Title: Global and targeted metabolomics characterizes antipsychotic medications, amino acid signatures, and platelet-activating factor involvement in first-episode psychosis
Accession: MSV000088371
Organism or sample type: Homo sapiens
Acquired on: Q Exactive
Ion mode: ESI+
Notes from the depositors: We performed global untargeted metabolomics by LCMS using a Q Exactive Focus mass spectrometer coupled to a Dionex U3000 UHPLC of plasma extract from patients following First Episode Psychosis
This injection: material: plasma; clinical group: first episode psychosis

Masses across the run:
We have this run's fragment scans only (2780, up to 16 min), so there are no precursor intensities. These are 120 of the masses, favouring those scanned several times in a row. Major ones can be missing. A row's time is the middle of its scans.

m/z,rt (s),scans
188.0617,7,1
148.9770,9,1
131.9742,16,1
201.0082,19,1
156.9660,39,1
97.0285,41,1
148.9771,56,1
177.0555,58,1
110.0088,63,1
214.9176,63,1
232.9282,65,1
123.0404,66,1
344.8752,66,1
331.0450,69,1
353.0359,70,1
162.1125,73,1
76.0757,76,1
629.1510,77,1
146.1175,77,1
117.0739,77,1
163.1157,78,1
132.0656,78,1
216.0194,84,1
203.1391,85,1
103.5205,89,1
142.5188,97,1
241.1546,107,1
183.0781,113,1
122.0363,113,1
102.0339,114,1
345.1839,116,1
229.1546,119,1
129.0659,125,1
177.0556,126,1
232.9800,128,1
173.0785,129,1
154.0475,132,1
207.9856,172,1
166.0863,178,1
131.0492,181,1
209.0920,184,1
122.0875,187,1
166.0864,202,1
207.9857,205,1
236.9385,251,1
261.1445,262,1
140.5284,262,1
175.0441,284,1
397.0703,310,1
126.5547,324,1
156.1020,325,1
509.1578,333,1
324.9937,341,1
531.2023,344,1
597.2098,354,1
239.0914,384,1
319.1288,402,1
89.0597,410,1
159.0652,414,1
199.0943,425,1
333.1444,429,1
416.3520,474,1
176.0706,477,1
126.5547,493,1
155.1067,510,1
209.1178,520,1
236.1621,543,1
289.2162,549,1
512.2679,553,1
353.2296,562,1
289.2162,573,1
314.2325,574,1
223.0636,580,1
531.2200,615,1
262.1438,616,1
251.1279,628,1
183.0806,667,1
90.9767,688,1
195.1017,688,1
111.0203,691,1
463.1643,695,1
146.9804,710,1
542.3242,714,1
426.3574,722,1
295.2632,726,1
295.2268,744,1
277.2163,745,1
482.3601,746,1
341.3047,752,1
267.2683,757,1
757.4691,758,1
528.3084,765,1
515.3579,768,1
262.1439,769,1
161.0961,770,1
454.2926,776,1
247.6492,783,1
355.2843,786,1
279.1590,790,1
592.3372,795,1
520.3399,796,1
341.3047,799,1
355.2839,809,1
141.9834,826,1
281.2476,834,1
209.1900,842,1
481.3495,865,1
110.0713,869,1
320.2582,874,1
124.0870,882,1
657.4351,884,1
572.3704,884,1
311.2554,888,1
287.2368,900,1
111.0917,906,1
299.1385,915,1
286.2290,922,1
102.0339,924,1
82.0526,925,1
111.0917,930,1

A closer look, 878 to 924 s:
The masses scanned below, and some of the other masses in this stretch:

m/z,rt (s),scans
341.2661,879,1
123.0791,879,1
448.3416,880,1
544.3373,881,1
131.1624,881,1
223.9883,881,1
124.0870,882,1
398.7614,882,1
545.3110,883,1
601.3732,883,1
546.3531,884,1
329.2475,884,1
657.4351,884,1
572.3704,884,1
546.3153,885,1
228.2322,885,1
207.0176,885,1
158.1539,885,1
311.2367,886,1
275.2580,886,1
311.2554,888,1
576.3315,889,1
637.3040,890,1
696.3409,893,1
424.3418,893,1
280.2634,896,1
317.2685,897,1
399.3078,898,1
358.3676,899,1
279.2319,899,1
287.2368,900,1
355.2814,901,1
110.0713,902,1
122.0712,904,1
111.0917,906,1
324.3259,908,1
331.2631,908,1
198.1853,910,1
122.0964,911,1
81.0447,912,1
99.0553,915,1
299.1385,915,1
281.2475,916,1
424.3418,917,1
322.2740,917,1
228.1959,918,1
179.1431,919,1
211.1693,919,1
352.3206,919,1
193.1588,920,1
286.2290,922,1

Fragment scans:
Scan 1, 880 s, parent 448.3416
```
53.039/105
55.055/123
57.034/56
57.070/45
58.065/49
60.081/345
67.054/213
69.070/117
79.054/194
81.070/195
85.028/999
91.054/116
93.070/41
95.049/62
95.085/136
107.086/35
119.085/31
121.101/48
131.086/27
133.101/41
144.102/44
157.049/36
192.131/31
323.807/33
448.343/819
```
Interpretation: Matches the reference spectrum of CAR 20:4: C27H45NO4, ion [M+H]+.
Fragment ions:
- 448.343 = C27H46NO4+ (precursor)
- 144.102 = C7H14NO2+
- 133.101 = C10H13+
- 131.086 = C10H11+
- 121.101 = C9H13+
- 119.085 = C9H11+
- 107.086 = C8H11+
- 95.085 = C7H11+
- 93.070 = C7H9+
- 91.054 = C7H7+
- 85.028 = C4H5O2+
- 81.070 = C6H9+
- 79.054 = C6H7+
- 69.070 = C5H9+
- 67.054 = C5H7+
- 60.081 = C3H10N+
- 58.065 = C3H8N+
- 57.070 = C4H9+
- 57.034 = C3H5O+
- 55.055 = C4H7+

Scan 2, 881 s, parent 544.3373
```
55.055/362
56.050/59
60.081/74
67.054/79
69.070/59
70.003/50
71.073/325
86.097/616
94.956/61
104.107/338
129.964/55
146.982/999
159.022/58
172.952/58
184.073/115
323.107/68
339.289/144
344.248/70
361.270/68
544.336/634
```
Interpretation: Probably LPC 18:1, C26H52NO7P, as [M+Na]+. (p = 0.86).
Fragment ions:
- 544.336 = C26H52NNaO7P+ (precursor)
- 361.270 = C21H38NaO3+
- 339.289 = C21H39O3+
- 146.982 = C2H5NaO4P+
- 104.107 = C5H14NO+
- 86.097 = C5H12N+
- 69.070 = C5H9+
- 67.054 = C5H7+
- 60.081 = C3H10N+
- 56.050 = C3H6N+
- 55.055 = C4H7+

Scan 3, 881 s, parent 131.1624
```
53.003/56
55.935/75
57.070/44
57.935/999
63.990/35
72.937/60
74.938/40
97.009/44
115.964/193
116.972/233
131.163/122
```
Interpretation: Likely inorganic or metal-containing ion. (p = 0.80)

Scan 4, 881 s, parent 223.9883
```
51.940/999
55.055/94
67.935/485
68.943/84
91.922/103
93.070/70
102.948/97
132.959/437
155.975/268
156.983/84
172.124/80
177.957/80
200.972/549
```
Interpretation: Likely inorganic or metal-containing ion. (p = 0.80)

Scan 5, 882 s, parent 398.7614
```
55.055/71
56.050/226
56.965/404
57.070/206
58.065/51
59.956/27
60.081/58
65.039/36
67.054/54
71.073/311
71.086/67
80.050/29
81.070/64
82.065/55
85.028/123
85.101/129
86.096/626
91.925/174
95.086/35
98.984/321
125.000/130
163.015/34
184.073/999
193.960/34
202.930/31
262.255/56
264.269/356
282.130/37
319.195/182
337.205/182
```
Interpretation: By mass alone: 86.096 C5H12N+, 85.101 C6H13+, 85.028 C4H5O2+, 82.065 C5H8N+, 81.070 C6H9+, 71.086 C5H11+, 67.054 C5H7+, 60.081 C3H10N+, 58.065 C3H8N+, 57.070 C4H9+, 56.050 C3H6N+, 55.055 C4H7+.

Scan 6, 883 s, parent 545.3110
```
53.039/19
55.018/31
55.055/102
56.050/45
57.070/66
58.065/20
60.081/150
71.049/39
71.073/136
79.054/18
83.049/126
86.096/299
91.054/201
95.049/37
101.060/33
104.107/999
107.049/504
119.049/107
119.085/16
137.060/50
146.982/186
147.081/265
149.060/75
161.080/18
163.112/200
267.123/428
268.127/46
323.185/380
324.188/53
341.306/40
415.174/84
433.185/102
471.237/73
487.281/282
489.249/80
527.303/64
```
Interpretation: By mass alone: 163.112 C11H15O+, 137.060 C8H9O2+, 107.049 C7H7O+, 104.107 C5H14NO+, 91.054 C7H7+, 86.096 C5H12N+, 83.049 C5H7O+, 60.081 C3H10N+, 57.070 C4H9+, 55.055 C4H7+. Commonly read as 104.107 (choline), 91.054 (benzyl or tropylium), 86.096 (leucine or isoleucine immonium), though other structures fit.

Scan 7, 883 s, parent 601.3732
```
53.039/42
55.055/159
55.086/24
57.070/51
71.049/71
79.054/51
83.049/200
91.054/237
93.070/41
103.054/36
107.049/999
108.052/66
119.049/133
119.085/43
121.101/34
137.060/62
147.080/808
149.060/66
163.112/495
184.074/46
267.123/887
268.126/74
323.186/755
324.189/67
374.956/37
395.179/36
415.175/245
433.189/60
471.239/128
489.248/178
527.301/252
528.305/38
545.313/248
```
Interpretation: Tentative composition C35H53O8+. (p = 0.63).
Fragment ions:
- 545.313 = C31H45O8+ (C4H8 lost)
- 527.301 = C31H43O7+ (C4H10O lost)
- 489.248 = C27H37O8+
- 471.239 = C27H35O7+
- 415.175 = C23H27O7+
- 323.186 = C18H27O5+
- 267.123 = C14H19O5+
- 163.112 = C11H15O+
- 149.060 = C9H9O2+
- 147.080 = C10H11O+
- 137.060 = C8H9O2+
- 119.085 = C9H11+
- 119.049 = C8H7O+
- 107.049 = C7H7O+
- 93.070 = C7H9+
- 91.054 = C7H7+
- 83.049 = C5H7O+
- 79.054 = C6H7+
- 71.049 = C4H7O+
- 57.070 = C4H9+
- 55.055 = C4H7+
- 53.039 = C4H5+
Candidates for C35H52O8 [M+H]+, with the chance of each:
- 0.16 CC(C)(C)c1cc(CCC(=O)OCC(CO)(CO)COC(=O)CCc2cc(C(C)(C)C)c(O)c(C(C)(C)C)c2)ccc1O (in silico)
- 0.84 not listed

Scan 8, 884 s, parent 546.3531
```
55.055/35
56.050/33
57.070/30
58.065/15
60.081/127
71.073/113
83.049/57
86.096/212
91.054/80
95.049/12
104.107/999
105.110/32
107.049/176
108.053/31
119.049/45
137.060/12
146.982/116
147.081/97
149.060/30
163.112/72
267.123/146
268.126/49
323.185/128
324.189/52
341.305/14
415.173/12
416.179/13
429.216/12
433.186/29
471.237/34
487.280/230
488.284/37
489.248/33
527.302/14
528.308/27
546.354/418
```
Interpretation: Likely formula C26H54NO7P ([M+Na]+, ion C26H54NNaO7P+). (p = 0.95). Class: Glycerophospholipids.
Fragment ions:
- 546.354 = C26H54NNaO7P+ (precursor)
- 487.280 = C23H45NaO7P+ (C3H9N lost)
- 163.112 = C11H15O+
- 147.081 = C10H11O+
- 146.982 = C2H5NaO4P+
- 119.049 = C8H7O+
- 107.049 = C7H7O+
- 104.107 = C5H14NO+
- 91.054 = C7H7+
- 86.096 = C5H12N+
- 83.049 = C5H7O+
- 60.081 = C3H10N+

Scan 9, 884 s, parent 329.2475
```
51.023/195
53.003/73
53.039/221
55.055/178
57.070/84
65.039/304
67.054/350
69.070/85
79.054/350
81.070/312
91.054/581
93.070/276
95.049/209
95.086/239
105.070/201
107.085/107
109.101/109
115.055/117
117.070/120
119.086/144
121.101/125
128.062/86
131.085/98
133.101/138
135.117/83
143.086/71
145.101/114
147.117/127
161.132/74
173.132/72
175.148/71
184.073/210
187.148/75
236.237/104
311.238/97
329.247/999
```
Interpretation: [M+H]+ of C22H32O2. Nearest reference: FA 22:6; the fit is partial.
Fragment ions:
- 329.247 = C22H33O2+ (precursor)
- 311.238 = C22H31O+ (H2O lost)
- 187.148 = C14H19+
- 175.148 = C13H19+
- 173.132 = C13H17+
- 161.132 = C12H17+
- 147.117 = C11H15+
- 145.101 = C11H13+
- 143.086 = C11H11+
- 135.117 = C10H15+
- 133.101 = C10H13+
- 131.085 = C10H11+
- 121.101 = C9H13+
- 119.086 = C9H11+
- 117.070 = C9H9+
- 109.101 = C8H13+
- 107.085 = C8H11+
- 105.070 = C8H9+
- 95.086 = C7H11+
- 95.049 = C6H7O+
- 93.070 = C7H9+
- 91.054 = C7H7+
- 81.070 = C6H9+
- 79.054 = C6H7+
- 69.070 = C5H9+
- 67.054 = C5H7+
- 55.055 = C4H7+

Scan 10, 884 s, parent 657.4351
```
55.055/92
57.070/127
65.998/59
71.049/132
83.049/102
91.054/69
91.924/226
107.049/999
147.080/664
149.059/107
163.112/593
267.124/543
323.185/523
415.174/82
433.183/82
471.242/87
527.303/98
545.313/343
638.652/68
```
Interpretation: Tentatively CC(C)(C)c1cc(CCC(=O)OCC(CO)(CO)COC(=O)CCc2cc(C(C)(C)C)c(O)c(C(C)(C)C)c2)cc(C(C)(C)C)c1O (C39H60O8, [M+H]+). (p = 0.69).
Fragment ions:
- 527.303 = C31H43O7+
- 415.174 = C23H27O7+
- 323.185 = C18H27O5+
- 267.124 = C14H19O5+
- 163.112 = C11H15O+
- 149.059 = C9H9O2+
- 147.080 = C10H11O+
- 107.049 = C7H7O+
- 91.054 = C7H7+
- 83.049 = C5H7O+
- 71.049 = C4H7O+
- 57.070 = C4H9+
- 55.055 = C4H7+
Candidates for C39H60O8 [M+H]+, with the chance of each:
- 0.69 CC(C)(C)c1cc(CCC(=O)OCC(CO)(CO)COC(=O)CCc2cc(C(C)(C)C)c(O)c(C(C)(C)C)c2)cc(C(C)(C)C)c1O
- 0.31 not listed

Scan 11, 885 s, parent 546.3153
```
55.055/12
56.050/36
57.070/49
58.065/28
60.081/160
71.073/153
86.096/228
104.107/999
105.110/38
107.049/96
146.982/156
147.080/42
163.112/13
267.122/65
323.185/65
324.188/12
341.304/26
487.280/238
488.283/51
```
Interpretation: Candidate ion formulas, none certain: C25H50NNaO8P+, score 0.24. By mass alone: 107.049 C7H7O+, 104.107 C5H14NO+, 86.096 C5H12N+, 60.081 C3H10N+. Commonly read as 104.107 (choline), 86.096 (leucine or isoleucine immonium), though other structures fit.

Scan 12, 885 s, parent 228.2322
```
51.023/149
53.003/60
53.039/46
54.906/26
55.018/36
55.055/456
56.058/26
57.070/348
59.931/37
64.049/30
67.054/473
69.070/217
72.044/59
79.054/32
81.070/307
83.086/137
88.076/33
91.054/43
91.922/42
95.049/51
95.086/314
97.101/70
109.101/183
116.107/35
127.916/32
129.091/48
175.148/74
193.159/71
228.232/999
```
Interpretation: Likely formula C14H29NO ([M+H]+, ion C14H30NO+). (p = 0.84).
Fragment ions:
- 228.232 = C14H30NO+ (precursor)
- 116.107 = C6H14NO+
- 109.101 = C8H13+
- 97.101 = C7H13+
- 95.086 = C7H11+
- 88.076 = C4H10NO+
- 83.086 = C6H11+
- 81.070 = C6H9+
- 79.054 = C6H7+
- 72.044 = C3H6NO+
- 69.070 = C5H9+
- 67.054 = C5H7+
- 57.070 = C4H9+
- 55.055 = C4H7+
- 55.018 = C3H3O+
- 53.039 = C4H5+
- 51.023 = C4H3+
Candidates for C14H29NO [M+H]+, with the chance of each:
- 0.06 14-aminotetradecan-2-one, CC(=O)CCCCCCCCCCCCN
- 0.04 Tetradecanamide, CCCCCCCCCCCCCC(N)=O
- 0.90 not listed

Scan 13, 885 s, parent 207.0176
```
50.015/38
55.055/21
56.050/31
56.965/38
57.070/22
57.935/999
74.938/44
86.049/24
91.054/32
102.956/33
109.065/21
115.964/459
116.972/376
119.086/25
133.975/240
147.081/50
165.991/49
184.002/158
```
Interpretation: Likely inorganic or metal-containing ion. (p = 0.80)

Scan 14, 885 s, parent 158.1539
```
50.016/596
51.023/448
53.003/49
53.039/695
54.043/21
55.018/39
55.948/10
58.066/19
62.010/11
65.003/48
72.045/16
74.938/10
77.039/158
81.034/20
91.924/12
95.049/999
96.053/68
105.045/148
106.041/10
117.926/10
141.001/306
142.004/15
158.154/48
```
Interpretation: No confident match or formula.

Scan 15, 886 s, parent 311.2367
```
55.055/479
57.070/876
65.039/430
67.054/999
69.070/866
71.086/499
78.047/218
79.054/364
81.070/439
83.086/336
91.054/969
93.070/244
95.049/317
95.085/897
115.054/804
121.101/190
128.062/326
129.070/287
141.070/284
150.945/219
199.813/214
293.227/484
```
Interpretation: Comes out with scan 9, and together they fit one molecule, C22H32O2, as [M+H]+ there and [M+H-H2O]+ here. That would make the ion C22H31O+.
Fragment ions:
- 293.227 = C22H29+ (H2O lost)
- 141.070 = C11H9+
- 129.070 = C10H9+
- 128.062 = C10H8+•
- 121.101 = C9H13+
- 115.054 = C9H7+
- 95.085 = C7H11+
- 95.049 = C6H7O+
- 93.070 = C7H9+
- 91.054 = C7H7+
- 83.086 = C6H11+
- 81.070 = C6H9+
- 79.054 = C6H7+
- 78.047 = C6H6+•
- 71.086 = C5H11+
- 69.070 = C5H9+
- 67.054 = C5H7+
- 65.039 = C5H5+
- 57.070 = C4H9+
- 55.055 = C4H7+

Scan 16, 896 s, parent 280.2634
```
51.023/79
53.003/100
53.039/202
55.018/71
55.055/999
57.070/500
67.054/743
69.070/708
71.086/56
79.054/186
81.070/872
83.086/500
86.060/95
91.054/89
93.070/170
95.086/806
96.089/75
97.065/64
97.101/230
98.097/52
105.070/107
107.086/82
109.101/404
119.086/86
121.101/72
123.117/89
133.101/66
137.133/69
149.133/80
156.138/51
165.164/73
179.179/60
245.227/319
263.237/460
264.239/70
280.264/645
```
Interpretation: Ion formula C18H34NO+; adduct and structure open. (p = 1.00). Class: Fatty Acyls.
Fragment ions:
- 280.264 = C18H34NO+ (precursor)
- 263.237 = C18H31O+ (NH3 lost)
- 245.227 = C18H29+ (H2O + NH3 lost)
- 179.179 = C13H23+
- 165.164 = C12H21+
- 156.138 = C9H18NO+
- 149.133 = C11H17+
- 137.133 = C10H17+
- 133.101 = C10H13+
- 123.117 = C9H15+
- 121.101 = C9H13+
- 119.086 = C9H11+
- 109.101 = C8H13+
- 107.086 = C8H11+
- 105.070 = C8H9+
- 98.097 = C6H12N+
- 97.101 = C7H13+
- 97.065 = C6H9O+
- 95.086 = C7H11+
- 93.070 = C7H9+
- 91.054 = C7H7+
- 86.060 = C4H8NO+
- 83.086 = C6H11+
- 81.070 = C6H9+
- 79.054 = C6H7+
- 71.086 = C5H11+
- 69.070 = C5H9+
- 67.054 = C5H7+
- 57.070 = C4H9+
- 55.055 = C4H7+
- 55.018 = C3H3O+
- 53.039 = C4H5+
- 53.003 = C3HO+
- 51.023 = C4H3+

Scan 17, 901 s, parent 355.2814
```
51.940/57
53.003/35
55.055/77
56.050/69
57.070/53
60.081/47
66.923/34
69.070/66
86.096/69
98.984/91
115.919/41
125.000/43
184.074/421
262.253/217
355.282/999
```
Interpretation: By mass alone: 86.096 C5H12N+, 69.070 C5H9+, 60.081 C3H10N+, 57.070 C4H9+, 56.050 C3H6N+, 55.055 C4H7+.

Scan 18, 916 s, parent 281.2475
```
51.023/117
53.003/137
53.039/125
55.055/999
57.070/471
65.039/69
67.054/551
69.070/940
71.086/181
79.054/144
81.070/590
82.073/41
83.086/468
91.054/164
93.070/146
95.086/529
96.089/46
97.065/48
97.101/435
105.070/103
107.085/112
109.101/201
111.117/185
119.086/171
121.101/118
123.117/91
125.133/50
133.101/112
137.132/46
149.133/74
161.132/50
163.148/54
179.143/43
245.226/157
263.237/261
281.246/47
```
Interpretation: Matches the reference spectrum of FA 18:2: C18H32O2, ion [M+H]+.
Fragment ions:
- 281.246 = C18H33O2+ (precursor)
- 263.237 = C18H31O+ (H2O lost)
- 245.226 = C18H29+ (2 H2O lost)
- 179.143 = C12H19O+
- 163.148 = C12H19+
- 149.133 = C11H17+
- 137.132 = C10H17+
- 133.101 = C10H13+
- 123.117 = C9H15+
- 121.101 = C9H13+
- 119.086 = C9H11+
- 111.117 = C8H15+
- 109.101 = C8H13+
- 107.085 = C8H11+
- 105.070 = C8H9+
- 97.101 = C7H13+
- 97.065 = C6H9O+
- 95.086 = C7H11+
- 93.070 = C7H9+
- 91.054 = C7H7+
- 83.086 = C6H11+
- 81.070 = C6H9+
- 79.054 = C6H7+
- 71.086 = C5H11+
- 69.070 = C5H9+
- 67.054 = C5H7+
- 57.070 = C4H9+
- 55.055 = C4H7+

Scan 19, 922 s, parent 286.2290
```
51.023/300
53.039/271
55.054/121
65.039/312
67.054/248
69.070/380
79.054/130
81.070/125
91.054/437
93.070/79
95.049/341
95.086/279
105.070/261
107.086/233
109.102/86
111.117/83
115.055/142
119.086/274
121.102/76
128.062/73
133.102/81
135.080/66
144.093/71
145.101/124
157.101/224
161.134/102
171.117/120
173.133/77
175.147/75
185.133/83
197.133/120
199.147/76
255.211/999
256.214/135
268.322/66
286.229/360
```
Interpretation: By mass alone: 173.133 C13H17+, 171.117 C13H15+, 157.101 C12H13+, 145.101 C11H13+, 133.102 C10H13+, 121.102 C9H13+, 119.086 C9H11+, 115.055 C9H7+, 111.117 C8H15+, 109.102 C8H13+, 107.086 C8H11+, 105.070 C8H9+, 95.086 C7H11+, 93.070 C7H9+, 91.054 C7H7+, 81.070 C6H9+, 79.054 C6H7+, 69.070 C5H9+, 67.054 C5H7+, 65.039 C5H5+, 55.054 C4H7+, 53.039 C4H5+, 51.023 C4H3+. Commonly read as 91.054 (benzyl or tropylium), though other structures fit.

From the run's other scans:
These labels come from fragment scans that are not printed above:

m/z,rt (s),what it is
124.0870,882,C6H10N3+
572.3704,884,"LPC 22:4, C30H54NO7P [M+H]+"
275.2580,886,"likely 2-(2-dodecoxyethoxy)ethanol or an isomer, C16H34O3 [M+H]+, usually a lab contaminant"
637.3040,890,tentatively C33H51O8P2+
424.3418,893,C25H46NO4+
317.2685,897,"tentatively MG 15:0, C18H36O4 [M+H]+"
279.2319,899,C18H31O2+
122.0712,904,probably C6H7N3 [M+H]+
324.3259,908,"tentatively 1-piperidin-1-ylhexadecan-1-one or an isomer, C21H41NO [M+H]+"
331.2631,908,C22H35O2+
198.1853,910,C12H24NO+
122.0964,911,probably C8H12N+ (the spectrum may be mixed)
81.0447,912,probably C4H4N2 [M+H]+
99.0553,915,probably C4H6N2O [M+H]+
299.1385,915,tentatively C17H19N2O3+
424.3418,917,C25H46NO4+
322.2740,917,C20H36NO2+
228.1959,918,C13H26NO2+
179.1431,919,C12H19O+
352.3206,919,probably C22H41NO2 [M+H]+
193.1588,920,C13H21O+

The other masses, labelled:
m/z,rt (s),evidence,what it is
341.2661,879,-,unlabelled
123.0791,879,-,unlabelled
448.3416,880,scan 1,"putatively CAR 20:4, C27H45NO4 [M+H]+"
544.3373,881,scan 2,"likely LPC 18:1, C26H52NO7P [M+Na]+"
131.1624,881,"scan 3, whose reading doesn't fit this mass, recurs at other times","unlabelled (perhaps background, or a peak's tail)"
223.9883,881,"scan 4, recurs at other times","probably an inorganic or metal-containing ion (perhaps background, or a peak's tail)"
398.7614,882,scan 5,unlabelled
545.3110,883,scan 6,unlabelled
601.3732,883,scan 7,tentatively C35H53O8+
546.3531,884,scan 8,probably C26H54NO7P [M+Na]+
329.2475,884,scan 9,"tentatively FA 22:6 or an isomer, C22H32O2 [M+H]+"
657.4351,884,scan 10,"tentatively CC(C)(C)c1cc(CCC(=O)OCC(CO)(CO)COC(=O)CCc2cc(C(C)(C)C)c(O)c(C(C)(C)C)c2)cc(C(C)(C)C)c1O, C39H60O8 [M+H]+, usually a lab contaminant"
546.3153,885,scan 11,unlabelled
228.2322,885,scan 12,probably C14H29NO [M+H]+
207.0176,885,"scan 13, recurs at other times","probably an inorganic or metal-containing ion (perhaps background, or a peak's tail)"
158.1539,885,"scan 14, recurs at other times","unlabelled (perhaps background, or a peak's tail)"
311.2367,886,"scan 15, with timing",probably [M+H-H2O]+ of the molecule that gives 329.2475 (tentatively FA 22:6 or an isomer)
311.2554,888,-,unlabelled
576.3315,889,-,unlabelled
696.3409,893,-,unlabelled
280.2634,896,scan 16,C18H34NO+
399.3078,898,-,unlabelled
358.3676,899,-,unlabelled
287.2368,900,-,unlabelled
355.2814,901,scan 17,unlabelled
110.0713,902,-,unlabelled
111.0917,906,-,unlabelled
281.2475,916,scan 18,"putatively FA 18:2, C18H32O2 [M+H]+"
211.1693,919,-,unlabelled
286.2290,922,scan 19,unlabelled

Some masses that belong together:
- At 884 s, 2 masses probably come from one molecule, tentatively FA 22:6 or an isomer (C22H32O2): 329.2475 [M+H]+ and 311.2367 [M+H-H2O]+.